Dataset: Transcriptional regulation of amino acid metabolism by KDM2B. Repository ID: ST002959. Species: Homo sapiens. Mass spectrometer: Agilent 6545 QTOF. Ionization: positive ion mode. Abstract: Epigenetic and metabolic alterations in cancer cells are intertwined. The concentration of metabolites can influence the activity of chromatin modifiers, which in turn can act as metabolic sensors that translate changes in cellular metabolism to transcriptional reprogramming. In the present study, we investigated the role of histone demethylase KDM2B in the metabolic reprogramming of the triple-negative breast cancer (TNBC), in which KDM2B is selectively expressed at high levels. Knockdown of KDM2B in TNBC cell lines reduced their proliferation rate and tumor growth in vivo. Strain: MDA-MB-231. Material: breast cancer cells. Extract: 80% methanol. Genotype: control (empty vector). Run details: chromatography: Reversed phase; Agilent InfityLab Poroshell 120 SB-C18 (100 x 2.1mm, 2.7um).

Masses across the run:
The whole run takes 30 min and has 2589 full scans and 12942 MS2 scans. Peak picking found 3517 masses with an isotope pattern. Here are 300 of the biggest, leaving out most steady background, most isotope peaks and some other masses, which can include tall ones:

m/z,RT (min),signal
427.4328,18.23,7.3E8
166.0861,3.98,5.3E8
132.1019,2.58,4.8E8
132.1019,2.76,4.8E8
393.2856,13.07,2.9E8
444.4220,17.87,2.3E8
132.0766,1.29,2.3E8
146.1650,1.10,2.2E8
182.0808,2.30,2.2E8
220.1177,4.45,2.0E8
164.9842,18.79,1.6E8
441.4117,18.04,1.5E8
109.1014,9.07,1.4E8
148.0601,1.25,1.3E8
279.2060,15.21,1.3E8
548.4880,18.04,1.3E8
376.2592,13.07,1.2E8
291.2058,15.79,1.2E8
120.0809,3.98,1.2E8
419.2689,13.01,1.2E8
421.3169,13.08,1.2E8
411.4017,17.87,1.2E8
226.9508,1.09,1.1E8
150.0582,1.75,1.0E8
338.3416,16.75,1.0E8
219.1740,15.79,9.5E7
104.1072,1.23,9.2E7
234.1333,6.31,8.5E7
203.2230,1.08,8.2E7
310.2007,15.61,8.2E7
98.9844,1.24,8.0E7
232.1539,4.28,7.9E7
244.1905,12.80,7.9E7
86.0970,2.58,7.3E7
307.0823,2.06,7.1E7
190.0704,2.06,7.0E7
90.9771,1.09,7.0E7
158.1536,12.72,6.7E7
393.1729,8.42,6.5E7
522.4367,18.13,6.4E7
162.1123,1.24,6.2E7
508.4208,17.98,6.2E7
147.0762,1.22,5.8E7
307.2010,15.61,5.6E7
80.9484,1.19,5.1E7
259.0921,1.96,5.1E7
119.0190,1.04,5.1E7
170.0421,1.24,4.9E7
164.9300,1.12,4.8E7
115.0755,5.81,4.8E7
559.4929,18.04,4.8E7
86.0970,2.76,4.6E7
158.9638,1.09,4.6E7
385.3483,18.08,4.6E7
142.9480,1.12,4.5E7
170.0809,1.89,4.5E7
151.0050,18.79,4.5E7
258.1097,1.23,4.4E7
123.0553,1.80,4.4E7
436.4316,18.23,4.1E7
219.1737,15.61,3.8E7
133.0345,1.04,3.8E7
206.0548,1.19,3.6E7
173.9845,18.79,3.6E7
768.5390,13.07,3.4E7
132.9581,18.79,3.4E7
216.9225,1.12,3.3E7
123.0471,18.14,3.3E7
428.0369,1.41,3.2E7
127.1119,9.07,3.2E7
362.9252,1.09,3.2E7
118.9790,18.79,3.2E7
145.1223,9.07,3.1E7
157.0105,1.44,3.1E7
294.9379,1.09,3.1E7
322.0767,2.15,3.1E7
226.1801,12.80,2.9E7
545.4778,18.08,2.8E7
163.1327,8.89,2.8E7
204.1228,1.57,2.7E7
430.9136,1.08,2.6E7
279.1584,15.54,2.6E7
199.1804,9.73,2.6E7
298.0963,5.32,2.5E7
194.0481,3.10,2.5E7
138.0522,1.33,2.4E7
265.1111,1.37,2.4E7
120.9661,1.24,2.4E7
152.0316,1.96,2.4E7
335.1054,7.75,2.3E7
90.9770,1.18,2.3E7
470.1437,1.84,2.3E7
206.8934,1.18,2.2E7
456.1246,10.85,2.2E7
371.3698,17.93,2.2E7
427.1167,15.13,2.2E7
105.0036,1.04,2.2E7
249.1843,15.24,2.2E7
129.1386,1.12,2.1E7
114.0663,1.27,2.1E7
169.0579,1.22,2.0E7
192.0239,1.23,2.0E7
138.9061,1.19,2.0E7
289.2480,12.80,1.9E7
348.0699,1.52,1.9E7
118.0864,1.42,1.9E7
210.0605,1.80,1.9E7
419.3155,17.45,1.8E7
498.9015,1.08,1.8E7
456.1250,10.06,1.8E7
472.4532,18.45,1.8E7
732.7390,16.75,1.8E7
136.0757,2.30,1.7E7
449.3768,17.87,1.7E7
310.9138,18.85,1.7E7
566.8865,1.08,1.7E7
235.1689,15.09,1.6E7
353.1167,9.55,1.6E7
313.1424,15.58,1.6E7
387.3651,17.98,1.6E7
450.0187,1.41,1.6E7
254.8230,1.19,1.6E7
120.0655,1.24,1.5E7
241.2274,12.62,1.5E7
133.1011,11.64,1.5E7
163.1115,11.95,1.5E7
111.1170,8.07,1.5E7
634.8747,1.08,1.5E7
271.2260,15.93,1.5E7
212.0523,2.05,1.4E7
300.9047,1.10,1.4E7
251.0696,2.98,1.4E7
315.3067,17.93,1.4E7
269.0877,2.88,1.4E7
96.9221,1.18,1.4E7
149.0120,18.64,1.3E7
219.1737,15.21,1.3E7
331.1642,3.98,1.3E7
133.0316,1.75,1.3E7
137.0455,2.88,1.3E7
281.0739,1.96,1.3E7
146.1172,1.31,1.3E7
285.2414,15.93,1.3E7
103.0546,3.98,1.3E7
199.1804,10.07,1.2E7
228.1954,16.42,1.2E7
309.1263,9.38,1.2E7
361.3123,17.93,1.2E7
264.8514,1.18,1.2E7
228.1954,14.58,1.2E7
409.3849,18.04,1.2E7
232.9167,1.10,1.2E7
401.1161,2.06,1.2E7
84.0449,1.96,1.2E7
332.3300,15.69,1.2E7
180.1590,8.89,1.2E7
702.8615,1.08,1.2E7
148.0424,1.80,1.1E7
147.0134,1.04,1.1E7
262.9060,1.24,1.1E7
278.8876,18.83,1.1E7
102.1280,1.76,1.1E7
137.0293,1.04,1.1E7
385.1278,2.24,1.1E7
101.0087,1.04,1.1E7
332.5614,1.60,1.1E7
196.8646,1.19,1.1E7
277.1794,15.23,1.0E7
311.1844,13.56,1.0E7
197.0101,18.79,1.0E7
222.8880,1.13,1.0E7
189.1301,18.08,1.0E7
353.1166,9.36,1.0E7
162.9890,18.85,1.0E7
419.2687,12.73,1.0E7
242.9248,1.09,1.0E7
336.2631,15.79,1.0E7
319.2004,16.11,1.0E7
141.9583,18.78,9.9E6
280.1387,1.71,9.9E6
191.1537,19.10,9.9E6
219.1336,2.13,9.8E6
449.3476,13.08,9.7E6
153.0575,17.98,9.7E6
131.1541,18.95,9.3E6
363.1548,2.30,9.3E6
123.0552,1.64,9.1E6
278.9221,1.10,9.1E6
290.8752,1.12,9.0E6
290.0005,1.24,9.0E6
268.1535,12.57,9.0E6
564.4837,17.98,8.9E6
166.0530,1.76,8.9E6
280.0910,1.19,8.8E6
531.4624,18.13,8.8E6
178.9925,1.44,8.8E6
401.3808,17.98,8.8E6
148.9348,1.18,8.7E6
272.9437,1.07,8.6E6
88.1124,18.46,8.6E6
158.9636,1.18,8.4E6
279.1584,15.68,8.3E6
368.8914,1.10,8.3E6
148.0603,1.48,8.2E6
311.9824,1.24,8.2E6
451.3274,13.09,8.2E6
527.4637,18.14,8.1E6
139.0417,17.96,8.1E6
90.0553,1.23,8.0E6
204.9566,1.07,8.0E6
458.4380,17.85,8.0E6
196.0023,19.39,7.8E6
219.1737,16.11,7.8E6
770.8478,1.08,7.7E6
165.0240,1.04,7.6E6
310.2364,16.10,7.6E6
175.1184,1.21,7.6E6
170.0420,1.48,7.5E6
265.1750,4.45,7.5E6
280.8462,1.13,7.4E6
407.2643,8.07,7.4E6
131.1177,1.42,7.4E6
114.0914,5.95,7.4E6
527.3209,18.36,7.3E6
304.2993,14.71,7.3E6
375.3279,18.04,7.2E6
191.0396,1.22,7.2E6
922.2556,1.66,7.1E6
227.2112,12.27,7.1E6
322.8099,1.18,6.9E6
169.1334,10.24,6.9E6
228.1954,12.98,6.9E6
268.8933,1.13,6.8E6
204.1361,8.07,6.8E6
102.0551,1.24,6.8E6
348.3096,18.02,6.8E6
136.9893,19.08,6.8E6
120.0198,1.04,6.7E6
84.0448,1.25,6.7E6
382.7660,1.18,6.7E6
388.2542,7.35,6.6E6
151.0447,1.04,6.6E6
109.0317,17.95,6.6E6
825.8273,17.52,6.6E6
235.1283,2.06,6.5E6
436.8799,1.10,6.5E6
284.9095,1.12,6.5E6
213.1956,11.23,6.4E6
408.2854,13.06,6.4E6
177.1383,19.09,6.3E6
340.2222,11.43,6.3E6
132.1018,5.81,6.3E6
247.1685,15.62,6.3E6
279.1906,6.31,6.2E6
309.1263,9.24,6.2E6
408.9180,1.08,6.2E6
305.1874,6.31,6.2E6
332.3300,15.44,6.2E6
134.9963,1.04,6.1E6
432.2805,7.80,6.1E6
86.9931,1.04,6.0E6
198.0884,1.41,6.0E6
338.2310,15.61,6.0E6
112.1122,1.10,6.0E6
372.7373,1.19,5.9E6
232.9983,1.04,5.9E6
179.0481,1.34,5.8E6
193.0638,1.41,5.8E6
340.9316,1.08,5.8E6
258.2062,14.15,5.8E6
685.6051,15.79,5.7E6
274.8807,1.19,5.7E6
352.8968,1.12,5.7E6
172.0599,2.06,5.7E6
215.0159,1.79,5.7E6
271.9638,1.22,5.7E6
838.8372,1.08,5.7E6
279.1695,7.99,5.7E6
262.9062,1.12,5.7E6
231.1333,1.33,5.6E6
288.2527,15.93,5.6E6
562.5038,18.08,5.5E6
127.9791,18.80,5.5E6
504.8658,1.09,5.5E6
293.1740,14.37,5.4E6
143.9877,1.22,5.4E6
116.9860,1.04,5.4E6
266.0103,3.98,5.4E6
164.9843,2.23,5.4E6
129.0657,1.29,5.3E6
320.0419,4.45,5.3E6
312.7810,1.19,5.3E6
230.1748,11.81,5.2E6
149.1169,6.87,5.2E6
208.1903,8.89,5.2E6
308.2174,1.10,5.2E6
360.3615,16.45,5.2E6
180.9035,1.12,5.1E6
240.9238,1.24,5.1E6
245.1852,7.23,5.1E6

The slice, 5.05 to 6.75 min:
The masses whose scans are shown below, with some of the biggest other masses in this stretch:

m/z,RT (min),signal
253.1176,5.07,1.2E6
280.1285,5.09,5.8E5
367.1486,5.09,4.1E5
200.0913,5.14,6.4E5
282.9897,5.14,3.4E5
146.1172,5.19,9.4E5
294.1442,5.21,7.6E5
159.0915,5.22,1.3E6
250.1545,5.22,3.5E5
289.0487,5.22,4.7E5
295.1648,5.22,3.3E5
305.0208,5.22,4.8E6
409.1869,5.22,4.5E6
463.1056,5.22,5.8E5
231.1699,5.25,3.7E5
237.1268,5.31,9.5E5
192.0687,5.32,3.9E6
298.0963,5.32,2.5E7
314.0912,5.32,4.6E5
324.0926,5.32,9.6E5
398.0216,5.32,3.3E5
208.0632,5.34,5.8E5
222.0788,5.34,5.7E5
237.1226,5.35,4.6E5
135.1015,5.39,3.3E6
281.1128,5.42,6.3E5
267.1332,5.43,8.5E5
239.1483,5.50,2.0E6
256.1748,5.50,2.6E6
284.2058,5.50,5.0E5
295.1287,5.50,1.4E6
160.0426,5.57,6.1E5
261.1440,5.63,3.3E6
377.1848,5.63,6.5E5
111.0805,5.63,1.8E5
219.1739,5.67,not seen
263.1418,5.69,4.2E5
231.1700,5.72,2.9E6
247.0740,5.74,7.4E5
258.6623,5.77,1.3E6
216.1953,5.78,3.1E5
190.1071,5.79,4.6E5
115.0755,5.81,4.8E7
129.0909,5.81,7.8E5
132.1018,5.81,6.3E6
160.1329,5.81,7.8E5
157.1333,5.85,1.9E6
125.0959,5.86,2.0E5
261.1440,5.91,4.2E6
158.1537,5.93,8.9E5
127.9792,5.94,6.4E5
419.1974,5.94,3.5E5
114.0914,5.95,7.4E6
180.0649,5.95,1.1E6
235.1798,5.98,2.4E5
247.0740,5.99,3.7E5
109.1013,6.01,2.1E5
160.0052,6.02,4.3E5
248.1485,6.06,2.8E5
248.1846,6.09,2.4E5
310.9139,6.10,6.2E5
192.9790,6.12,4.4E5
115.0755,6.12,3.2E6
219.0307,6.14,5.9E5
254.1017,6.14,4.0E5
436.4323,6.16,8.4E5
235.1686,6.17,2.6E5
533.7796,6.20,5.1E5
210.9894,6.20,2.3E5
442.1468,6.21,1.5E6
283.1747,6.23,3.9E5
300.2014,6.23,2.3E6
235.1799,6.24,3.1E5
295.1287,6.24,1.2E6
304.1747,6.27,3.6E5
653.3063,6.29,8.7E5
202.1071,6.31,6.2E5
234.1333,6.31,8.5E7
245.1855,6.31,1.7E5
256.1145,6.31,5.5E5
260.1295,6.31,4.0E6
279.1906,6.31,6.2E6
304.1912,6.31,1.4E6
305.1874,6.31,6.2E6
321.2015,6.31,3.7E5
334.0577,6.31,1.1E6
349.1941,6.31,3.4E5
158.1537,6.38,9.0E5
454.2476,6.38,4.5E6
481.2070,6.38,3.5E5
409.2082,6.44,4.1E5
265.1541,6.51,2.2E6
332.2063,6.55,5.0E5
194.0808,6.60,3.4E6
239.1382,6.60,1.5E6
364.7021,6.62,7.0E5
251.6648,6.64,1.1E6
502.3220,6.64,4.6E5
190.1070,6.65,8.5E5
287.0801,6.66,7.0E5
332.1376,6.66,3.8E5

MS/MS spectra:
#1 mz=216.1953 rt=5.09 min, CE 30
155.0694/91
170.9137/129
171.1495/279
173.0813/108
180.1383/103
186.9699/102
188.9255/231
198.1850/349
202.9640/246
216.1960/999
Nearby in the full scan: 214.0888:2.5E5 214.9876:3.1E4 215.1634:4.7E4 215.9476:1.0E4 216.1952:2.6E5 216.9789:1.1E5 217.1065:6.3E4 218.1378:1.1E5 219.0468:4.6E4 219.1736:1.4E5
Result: The ion is C12H26NO2+.

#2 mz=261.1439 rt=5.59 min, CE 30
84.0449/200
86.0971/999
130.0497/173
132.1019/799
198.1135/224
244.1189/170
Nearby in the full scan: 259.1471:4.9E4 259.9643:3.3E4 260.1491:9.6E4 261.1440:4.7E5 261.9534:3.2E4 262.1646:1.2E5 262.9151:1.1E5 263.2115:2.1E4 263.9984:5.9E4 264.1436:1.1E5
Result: Fragments: 198.1135 C10H16NO3+, 132.1019 C6H14NO2+, 86.0971 C5H12N+, 84.0449 C4H6NO+. [M+H]+ of gamma-Glutamylleucine (C11H20N2O5); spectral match. CC(C)CC(N=C(O)CCC(N)C(=O)O)C(=O)O Stereochemistry is not determined.

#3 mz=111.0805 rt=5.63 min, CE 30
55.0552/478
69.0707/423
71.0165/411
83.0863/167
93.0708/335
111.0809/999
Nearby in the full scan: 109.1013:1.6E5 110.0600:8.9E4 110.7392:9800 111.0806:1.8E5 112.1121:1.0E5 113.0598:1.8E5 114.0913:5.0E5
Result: Peaks explained: 93.0708 C7H9+, 83.0863 C6H11+, 69.0707 C5H9+, 55.0552 C4H7+. The ion is C7H11O+.
Structure candidates, most likely first:
3,4-dimethylcyclopenta-1,3-dien-1-ol, CC1=C(C)CC(O)=C1 as [M+H]+: 0.14
hepta-4,5-dien-3-one, CC=C=CC(=O)CC as [M+H]+: 0.06
5-propyloxolan-2-one, CCCC1CCC(=O)O1 as [M+H-H2O]+: 0.04
3-ethenylpent-4-en-2-one, C=CC(C=C)C(C)=O as [M+H]+: 0.03
not listed: 0.73

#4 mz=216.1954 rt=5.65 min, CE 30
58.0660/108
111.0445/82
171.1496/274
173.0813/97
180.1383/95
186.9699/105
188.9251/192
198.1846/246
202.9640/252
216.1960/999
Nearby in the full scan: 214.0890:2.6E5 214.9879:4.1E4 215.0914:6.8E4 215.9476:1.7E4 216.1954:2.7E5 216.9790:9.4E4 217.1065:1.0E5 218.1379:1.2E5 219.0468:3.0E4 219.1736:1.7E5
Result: The ion is C12H26NO2+.

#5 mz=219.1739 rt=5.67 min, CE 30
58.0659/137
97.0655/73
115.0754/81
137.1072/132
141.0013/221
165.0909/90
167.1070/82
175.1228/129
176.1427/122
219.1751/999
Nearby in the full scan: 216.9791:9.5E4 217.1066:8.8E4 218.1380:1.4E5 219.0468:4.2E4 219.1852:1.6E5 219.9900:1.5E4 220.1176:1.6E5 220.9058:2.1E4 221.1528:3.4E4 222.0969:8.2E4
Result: Tentative composition C15H23O+. This spectrum alone may not be enough to confirm it.

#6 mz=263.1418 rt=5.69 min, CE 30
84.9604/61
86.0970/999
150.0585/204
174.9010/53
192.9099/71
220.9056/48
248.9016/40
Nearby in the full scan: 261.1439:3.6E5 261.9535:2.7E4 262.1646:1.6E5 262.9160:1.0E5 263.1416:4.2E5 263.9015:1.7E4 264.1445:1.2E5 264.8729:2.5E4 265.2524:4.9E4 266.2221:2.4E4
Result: [M+H]+ of C11H22N2O3S; probably Leu-met, CSCCC(NC(=O)C(N)CC(C)C)C(=O)O or a near isomer. This scan alone may not settle the call.
Structure candidates for C11H22N2O3S [M+H]+, most likely first:
Leu-met, CSCCC(NC(=O)C(N)CC(C)C)C(=O)O: 0.23
H-Ile-Met-OH, CCC(C)C(N)C(=O)NC(CCSC)C(=O)O: 0.06
not listed: 0.71

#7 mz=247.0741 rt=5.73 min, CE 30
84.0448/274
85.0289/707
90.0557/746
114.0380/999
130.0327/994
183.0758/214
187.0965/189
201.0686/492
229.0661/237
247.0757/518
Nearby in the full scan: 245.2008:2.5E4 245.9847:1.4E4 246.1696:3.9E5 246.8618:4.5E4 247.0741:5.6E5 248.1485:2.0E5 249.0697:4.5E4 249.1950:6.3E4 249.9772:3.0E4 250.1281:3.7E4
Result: The ion is C9H15N2O4S+. Class: Carboxylic acids and derivatives.

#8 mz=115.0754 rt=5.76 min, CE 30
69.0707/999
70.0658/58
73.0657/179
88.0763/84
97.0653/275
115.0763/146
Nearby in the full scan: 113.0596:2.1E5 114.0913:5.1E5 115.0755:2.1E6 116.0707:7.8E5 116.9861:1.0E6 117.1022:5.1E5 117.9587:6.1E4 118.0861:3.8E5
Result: Likely formula C6H10O2 ([M+H]+, ion C6H11O2+).

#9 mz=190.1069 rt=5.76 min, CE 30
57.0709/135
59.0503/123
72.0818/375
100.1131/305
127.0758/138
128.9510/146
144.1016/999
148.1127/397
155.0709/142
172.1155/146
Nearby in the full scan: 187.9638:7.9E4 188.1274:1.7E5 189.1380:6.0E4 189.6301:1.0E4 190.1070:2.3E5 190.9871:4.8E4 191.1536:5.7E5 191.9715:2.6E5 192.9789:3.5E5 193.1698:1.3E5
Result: The ion is C8H16NO4+.

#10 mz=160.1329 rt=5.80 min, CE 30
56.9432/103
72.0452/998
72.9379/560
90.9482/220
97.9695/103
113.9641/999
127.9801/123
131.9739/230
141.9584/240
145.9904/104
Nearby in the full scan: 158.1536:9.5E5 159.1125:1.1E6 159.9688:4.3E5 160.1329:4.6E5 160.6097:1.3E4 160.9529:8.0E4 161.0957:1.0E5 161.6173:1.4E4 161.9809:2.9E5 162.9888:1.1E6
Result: The ion is C8H18NO2+. Some main peaks are unassigned, so the spectrum may be mixed.

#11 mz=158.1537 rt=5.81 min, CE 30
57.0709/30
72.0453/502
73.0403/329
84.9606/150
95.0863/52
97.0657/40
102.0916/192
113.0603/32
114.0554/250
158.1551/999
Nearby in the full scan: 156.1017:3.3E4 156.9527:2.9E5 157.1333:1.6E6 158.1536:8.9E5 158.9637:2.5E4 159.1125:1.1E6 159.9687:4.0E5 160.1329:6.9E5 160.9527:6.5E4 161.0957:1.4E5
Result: Likely formula C9H19NO ([M+H]+, ion C9H20NO+).

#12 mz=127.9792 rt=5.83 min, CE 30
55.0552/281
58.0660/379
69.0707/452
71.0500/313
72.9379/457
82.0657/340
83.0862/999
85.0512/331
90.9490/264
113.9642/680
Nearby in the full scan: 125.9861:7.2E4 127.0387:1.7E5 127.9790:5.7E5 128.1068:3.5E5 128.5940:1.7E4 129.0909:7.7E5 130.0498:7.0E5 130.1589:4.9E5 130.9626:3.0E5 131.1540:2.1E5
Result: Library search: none. No formula scored well.

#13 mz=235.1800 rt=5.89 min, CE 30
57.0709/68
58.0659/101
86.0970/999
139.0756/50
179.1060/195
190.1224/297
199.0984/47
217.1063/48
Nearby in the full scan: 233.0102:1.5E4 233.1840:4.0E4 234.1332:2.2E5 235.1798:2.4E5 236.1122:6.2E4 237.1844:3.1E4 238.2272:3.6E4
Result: Likely formula C14H22N2O ([M+H]+, ion C14H23N2O+). This scan alone may not settle the call.

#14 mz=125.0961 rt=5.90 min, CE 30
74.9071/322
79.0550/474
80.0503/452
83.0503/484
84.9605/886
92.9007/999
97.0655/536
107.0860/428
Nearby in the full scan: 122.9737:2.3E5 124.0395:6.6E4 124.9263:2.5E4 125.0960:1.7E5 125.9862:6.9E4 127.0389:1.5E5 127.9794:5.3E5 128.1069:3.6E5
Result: Tentative composition C8H13O+.

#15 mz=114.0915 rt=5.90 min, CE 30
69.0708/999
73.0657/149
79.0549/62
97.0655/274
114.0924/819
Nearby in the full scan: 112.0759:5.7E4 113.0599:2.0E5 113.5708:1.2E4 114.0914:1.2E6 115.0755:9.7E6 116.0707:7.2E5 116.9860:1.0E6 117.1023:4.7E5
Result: The ion is C6H12NO+.

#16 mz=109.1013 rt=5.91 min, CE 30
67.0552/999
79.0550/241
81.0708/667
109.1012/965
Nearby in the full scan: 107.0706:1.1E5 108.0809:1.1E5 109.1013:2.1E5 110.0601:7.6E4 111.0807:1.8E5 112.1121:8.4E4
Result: The ion is C8H13+.

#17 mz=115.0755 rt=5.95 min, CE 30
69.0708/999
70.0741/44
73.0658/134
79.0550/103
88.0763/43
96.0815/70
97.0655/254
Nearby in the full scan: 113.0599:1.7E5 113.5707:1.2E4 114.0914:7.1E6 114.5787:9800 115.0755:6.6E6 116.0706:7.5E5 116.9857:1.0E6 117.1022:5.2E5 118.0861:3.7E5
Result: Likely formula C6H10O2 ([M+H]+, ion C6H11O2+).

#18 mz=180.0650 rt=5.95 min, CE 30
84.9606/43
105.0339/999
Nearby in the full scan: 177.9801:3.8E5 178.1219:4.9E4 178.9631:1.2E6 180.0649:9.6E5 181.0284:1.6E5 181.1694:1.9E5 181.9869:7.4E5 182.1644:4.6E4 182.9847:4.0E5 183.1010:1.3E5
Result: The ion is C9H10NO3+. This scan alone may not settle the call.

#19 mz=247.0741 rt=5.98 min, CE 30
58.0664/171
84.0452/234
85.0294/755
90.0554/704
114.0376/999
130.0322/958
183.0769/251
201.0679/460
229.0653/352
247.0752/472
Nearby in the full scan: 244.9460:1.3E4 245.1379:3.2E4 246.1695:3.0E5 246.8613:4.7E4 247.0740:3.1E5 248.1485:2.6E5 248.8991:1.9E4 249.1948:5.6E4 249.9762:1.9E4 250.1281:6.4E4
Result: The ion is C9H15N2O4S+.

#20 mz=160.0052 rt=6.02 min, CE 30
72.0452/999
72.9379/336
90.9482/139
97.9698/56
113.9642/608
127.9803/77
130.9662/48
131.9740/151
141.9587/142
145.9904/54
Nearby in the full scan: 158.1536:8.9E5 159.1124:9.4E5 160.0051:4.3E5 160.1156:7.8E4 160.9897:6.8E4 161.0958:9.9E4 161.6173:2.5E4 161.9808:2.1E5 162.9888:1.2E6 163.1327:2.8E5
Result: Likely inorganic or metal-containing ion.

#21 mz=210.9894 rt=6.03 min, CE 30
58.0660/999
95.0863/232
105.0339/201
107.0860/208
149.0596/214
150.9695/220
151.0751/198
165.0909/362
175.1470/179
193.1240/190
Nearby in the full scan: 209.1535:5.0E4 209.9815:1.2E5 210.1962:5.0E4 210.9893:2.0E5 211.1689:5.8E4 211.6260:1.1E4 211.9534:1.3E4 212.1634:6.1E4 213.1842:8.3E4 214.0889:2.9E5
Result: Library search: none. No formula scored well. Precursor loses C2H4O2 to 150.9695.

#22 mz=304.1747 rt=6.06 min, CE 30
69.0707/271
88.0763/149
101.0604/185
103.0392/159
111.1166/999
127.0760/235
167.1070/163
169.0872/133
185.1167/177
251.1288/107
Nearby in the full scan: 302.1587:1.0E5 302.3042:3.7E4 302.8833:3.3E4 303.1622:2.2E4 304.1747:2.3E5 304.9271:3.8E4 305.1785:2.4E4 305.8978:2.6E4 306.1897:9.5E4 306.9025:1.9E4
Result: Peaks explained: 111.1166 C8H15+, 69.0707 C5H9+. Likely formula C14H22O6 ([M+NH4]+, ion C14H26NO6+).

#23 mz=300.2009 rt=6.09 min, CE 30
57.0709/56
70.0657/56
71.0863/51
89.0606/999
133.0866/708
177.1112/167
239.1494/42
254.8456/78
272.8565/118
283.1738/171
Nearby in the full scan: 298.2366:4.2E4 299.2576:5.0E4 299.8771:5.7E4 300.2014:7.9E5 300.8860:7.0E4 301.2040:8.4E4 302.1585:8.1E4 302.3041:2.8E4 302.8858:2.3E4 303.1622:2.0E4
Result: Best structure, with high confidence: Hexaethylene glycol, OCCOCCOCCOCCOCCOCCO (C12H26O7, [M+NH4]+).
Structure candidates for C12H26O7 [M+NH4]+, most likely first:
Hexaethylene glycol, OCCOCCOCCOCCOCCOCCO: 0.91
not listed: 0.09

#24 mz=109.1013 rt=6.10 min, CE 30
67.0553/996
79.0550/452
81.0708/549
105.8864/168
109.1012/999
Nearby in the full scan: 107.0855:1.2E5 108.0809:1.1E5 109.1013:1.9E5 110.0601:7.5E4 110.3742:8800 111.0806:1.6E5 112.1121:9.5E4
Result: Fragments: 81.0708 C6H9+, 79.0550 C6H7+, 67.0553 C5H7+. The ion is C8H13+.

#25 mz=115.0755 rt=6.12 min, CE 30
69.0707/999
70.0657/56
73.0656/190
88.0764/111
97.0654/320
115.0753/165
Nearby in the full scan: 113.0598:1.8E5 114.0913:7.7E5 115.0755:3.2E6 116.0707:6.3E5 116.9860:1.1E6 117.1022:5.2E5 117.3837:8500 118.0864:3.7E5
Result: Likely formula C6H10O2 ([M+H]+, ion C6H11O2+).

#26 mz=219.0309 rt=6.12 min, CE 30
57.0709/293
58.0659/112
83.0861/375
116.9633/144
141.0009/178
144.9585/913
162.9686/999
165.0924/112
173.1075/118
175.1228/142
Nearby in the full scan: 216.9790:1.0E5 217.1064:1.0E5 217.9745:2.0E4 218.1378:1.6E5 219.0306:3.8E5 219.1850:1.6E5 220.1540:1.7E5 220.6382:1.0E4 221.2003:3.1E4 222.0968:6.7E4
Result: Reads as iron adduct ion (FeC7H15O4+).

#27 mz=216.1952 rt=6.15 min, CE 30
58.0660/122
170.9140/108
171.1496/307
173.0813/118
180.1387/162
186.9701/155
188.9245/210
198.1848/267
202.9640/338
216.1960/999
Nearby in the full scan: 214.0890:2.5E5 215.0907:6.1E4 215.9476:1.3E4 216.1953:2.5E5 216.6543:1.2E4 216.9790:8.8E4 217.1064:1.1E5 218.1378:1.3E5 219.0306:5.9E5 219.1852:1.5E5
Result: The ion is C12H26NO2+.

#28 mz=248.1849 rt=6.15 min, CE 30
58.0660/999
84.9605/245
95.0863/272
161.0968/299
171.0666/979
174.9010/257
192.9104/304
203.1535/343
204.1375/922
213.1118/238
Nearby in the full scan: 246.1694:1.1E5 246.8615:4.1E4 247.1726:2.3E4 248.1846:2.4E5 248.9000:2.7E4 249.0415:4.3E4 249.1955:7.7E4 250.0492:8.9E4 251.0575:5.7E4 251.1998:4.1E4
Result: Assigned ions: 95.0863 C7H11+, 58.0660 C3H8N+. Tentative composition C12H26NO4+.

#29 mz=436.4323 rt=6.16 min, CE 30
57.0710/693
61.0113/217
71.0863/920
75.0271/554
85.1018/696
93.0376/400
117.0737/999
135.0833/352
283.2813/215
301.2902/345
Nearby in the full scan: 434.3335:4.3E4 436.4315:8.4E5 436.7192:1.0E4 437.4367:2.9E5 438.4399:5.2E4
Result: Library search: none. No formula scored well. By mass alone: 85.1018 C6H13+, 71.0863 C5H11+.

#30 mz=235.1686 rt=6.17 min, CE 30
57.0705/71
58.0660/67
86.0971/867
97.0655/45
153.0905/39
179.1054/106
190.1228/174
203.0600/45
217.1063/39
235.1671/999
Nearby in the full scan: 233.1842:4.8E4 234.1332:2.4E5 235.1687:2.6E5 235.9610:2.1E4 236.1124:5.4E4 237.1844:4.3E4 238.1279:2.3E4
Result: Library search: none. No formula scored well. By mass alone: 97.0655 C6H9O+, 86.0971 C5H12N+, 57.0705 C4H9+. Often a marker: 86.0971 (leucine or isoleucine immonium); isomers are possible.

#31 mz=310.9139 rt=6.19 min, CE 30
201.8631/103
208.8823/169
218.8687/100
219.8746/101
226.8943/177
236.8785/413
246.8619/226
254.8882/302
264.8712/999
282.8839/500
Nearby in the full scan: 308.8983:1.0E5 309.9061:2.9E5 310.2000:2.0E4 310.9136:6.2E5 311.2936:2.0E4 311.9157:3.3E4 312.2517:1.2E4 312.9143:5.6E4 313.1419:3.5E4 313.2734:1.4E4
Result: Likely inorganic or metal-containing ion.

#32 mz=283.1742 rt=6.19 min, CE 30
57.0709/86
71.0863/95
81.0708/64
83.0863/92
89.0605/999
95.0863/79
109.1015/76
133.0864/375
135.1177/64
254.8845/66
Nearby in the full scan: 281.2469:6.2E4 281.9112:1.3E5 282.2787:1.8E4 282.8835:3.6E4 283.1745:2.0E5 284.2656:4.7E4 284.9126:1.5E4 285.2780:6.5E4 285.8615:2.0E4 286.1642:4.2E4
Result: Comes out with scan 23, and the two masses fit one molecule, C12H26O7, as [M+NH4]+ there and [M+H]+ here. Likely Hexaethylene glycol, OCCOCCOCCOCCOCCOCCO (C12H26O7, [M+H]+).
Structure candidates for C12H26O7 [M+H]+, most likely first:
Hexaethylene glycol, OCCOCCOCCOCCOCCOCCO: 0.79
not listed: 0.21

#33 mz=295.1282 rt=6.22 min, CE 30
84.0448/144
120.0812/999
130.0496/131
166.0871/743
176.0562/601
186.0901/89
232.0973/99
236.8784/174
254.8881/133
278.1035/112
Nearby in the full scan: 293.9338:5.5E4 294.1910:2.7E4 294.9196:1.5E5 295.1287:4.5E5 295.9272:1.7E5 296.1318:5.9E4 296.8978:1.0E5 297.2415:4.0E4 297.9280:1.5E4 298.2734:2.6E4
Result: [M+H]+ of C14H18N2O5; best candidate, uncertain: Glutamylphenylalanine, NC(CCC(=O)NC(Cc1ccccc1)C(=O)O)C(=O)O.
Structure candidates for C14H18N2O5 [M+H]+, most likely first:
Glutamylphenylalanine, NC(CCC(=O)NC(Cc1ccccc1)C(=O)O)C(=O)O: 0.58
not listed: 0.42

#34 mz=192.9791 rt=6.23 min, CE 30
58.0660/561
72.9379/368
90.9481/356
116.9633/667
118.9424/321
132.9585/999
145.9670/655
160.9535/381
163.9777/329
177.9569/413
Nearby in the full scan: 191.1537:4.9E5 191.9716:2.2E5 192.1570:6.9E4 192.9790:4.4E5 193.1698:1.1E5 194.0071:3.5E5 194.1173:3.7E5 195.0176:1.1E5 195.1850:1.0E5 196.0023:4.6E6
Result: Likely inorganic or metal-containing ion.

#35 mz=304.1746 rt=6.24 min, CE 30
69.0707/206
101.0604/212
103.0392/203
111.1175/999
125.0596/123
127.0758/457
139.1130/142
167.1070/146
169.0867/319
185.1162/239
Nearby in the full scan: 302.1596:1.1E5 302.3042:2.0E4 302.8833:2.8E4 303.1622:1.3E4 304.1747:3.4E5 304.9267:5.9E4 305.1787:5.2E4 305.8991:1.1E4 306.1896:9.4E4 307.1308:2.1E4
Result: Likely formula C14H22O6 ([M+NH4]+, ion C14H26NO6+).

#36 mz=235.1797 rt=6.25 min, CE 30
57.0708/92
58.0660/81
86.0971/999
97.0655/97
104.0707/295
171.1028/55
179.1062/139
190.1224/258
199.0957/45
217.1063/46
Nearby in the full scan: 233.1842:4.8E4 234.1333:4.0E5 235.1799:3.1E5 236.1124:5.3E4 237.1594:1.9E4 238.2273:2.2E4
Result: Peaks explained: 97.0655 C6H9O+, 86.0971 C5H12N+, 58.0660 C3H8N+, 57.0708 C4H9+. Likely formula C14H22N2O ([M+H]+, ion C14H23N2O+).

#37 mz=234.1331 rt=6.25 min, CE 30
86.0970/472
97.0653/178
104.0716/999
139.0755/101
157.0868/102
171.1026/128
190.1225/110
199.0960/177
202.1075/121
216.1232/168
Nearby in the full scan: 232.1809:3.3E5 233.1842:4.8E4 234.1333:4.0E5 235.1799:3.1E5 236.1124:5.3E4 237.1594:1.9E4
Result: Likely formula C10H19NO5 ([M+H]+, ion C10H20NO5+).
Structure candidates for C10H19NO5 [M+H]+, most likely first:
Methyl pantothenate, COC(=O)CCNC(=O)C(O)C(C)(C)CO: 0.49
4-aminobutanoyl (2R)-2,4-dihydroxy-3,3-dimethylbutanoate, CC(C)(CO)C(O)C(=O)OC(=O)CCCN: 0.06
not listed: 0.45

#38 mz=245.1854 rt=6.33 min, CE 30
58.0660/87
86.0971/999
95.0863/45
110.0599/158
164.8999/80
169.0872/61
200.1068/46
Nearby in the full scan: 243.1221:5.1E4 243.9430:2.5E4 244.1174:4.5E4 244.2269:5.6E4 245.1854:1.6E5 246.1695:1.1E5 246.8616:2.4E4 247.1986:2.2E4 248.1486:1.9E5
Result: Fragments: 110.0599 C6H8NO+, 86.0971 C5H12N+, 58.0660 C3H8N+. Likely formula C12H24N2O3 ([M+H]+, ion C12H25N2O3+). Class: Carboxylic acids and derivatives.
Structure candidates for C12H24N2O3 [M+H]+, most likely first:
Isoleucylisoleucine, CCC(C)C(N)C(=O)NC(C(=O)O)C(C)CC: 0.06
Leucylleucine, CC(C)CC(N)C(=O)NC(CC(C)C)C(=O)O: 0.05
H-Leu-Ile-OH, CCC(C)C(NC(=O)C(N)CC(C)C)C(=O)O: 0.05
H-Ile-Leu-OH, CCC(C)C(N)C(=O)NC(CC(C)C)C(=O)O: 0.04
not listed: 0.80

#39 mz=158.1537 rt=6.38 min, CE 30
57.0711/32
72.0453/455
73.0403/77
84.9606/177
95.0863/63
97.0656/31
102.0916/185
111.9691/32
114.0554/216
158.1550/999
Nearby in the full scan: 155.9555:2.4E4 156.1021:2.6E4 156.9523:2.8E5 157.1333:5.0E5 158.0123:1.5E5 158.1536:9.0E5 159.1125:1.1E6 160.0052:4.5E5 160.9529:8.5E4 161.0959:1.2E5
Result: Assigned ions: 102.0916 C5H12NO+, 72.0453 C3H6NO+. Likely formula C9H19NO ([M+H]+, ion C9H20NO+).

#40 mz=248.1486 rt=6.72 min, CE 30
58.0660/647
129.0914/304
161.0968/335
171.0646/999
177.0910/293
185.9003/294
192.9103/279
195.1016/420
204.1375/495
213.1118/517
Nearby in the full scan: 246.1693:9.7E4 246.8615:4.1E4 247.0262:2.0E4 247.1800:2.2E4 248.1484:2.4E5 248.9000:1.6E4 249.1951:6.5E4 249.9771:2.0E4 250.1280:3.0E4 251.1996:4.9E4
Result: The ion is C11H22NO5+. This scan alone may not settle the call.

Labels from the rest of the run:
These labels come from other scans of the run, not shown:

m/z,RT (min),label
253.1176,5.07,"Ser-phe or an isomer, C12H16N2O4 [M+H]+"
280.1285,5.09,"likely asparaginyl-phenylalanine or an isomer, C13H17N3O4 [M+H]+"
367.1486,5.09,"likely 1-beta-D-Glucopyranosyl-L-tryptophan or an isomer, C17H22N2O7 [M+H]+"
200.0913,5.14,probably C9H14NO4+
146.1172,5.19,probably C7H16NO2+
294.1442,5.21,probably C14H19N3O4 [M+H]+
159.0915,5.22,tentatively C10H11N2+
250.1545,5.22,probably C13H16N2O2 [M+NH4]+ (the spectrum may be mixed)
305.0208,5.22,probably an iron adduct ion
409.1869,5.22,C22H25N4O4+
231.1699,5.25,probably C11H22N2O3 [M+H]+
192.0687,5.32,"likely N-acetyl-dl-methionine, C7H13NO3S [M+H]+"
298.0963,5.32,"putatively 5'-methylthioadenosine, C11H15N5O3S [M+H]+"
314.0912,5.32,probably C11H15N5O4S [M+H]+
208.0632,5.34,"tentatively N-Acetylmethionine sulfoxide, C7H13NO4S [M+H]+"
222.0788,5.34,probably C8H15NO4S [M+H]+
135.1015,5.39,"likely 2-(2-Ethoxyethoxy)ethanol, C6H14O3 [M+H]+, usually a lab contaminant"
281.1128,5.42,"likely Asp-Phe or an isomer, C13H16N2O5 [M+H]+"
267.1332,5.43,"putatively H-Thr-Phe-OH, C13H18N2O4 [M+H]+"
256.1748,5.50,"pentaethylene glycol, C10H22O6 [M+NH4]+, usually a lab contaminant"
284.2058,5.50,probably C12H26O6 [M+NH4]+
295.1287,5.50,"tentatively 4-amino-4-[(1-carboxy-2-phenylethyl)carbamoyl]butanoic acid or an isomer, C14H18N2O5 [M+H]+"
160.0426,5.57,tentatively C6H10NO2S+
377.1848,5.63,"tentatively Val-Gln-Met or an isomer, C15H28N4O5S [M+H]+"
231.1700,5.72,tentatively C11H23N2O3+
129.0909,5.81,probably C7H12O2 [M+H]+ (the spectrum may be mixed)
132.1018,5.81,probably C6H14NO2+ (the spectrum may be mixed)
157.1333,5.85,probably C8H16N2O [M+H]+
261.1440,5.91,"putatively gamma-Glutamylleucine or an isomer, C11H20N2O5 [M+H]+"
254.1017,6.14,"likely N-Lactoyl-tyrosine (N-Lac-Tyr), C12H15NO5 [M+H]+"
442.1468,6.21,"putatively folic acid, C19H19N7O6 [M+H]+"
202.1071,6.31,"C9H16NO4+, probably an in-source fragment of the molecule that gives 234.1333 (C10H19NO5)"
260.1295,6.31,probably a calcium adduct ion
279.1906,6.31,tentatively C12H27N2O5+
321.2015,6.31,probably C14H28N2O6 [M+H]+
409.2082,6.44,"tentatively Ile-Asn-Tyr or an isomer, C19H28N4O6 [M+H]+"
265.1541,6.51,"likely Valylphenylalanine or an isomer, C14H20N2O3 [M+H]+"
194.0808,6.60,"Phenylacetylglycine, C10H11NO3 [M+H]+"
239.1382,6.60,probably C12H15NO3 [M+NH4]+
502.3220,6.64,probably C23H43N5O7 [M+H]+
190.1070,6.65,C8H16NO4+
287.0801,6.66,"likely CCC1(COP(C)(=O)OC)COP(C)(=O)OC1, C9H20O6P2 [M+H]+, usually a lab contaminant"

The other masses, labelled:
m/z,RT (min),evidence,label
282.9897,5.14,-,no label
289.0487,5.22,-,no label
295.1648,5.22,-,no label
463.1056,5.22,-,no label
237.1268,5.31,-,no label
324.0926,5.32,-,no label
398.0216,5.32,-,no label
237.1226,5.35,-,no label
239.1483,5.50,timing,"probably [M+H]+ of the molecule that gives 256.1748 (pentaethylene glycol), usually a lab contaminant"
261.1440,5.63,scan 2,"putatively gamma-Glutamylleucine or an isomer, C11H20N2O5 [M+H]+"
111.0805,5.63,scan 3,C7H11O+
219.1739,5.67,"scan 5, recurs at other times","tentatively C15H23O+ (not in the survey scan, so doubtful) (perhaps background, or a peak's tail)"
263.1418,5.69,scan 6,"likely Leu-met or an isomer, C11H22N2O3S [M+H]+"
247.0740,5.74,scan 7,C9H15N2O4S+
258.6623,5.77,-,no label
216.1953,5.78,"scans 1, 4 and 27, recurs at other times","probably C12H26NO2+ (perhaps background, or a peak's tail)"
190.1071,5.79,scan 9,C8H16NO4+
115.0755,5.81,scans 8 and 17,probably C6H10O2 [M+H]+
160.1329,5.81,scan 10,probably C8H18NO2+ (the spectrum may be mixed)
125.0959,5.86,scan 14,tentatively C8H13O+
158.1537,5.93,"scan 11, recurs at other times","probably C9H19NO [M+H]+ (perhaps background, or a peak's tail)"
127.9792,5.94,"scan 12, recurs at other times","no label (perhaps background, or a peak's tail)"
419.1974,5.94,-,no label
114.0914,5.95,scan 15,C6H12NO+
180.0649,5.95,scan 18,probably C9H10NO3+
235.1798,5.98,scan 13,probably C14H22N2O [M+H]+
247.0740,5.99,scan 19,C9H15N2O4S+
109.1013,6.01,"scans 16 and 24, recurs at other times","C8H13+ (perhaps background, or a peak's tail)"
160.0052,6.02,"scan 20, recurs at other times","probably an inorganic or metal-containing ion (perhaps background, or a peak's tail)"
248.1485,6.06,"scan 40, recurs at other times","probably C11H22NO5+ (perhaps background, or a peak's tail)"
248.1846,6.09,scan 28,tentatively C12H26NO4+
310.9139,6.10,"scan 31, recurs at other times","probably an inorganic or metal-containing ion (perhaps background, or a peak's tail)"
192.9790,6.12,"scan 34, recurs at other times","probably an inorganic or metal-containing ion (perhaps background, or a peak's tail)"
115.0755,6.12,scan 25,probably C6H10O2 [M+H]+
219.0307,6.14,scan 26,probably an iron adduct ion
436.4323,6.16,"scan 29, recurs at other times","no label (perhaps background, or a peak's tail)"
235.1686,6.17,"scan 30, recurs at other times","no label (perhaps background, or a peak's tail)"
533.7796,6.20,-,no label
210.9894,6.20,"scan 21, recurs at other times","no label (perhaps background, or a peak's tail)"
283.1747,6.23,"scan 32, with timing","probably [M+H]+ of the molecule that gives 300.2014 (Hexaethylene glycol), usually a lab contaminant"
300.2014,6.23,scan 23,"Hexaethylene glycol, C12H26O7 [M+NH4]+, usually a lab contaminant"
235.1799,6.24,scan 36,probably C14H22N2O [M+H]+
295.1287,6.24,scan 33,"tentatively Glutamylphenylalanine, C14H18N2O5 [M+H]+"
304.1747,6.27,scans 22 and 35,probably C14H22O6 [M+NH4]+
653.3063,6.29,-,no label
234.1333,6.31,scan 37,probably C10H19NO5 [M+H]+
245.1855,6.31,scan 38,probably C12H24N2O3 [M+H]+
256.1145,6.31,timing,probably [M+Na]+ of the molecule that gives 234.1333 (C10H19NO5)
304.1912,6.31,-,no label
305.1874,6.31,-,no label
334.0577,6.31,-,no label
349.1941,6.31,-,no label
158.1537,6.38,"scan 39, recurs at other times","probably C9H19NO [M+H]+ (perhaps background, or a peak's tail)"
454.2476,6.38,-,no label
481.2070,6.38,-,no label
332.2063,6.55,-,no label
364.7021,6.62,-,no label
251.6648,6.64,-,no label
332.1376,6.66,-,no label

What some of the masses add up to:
- At 5.50 min, 2 masses probably come from one molecule, pentaethylene glycol (C10H22O6), usually a lab contaminant: 256.1748 [M+NH4]+ and 239.1483 [M+H]+.
- At 6.23 min, 2 masses probably come from one molecule, Hexaethylene glycol (C12H26O7), usually a lab contaminant: 300.2014 [M+NH4]+ and 283.1747 [M+H]+.
- At 6.31 min, 3 masses probably come from one molecule, C10H19NO5: 234.1333 [M+H]+, 256.1145 [M+Na]+ and 202.1071 fragment.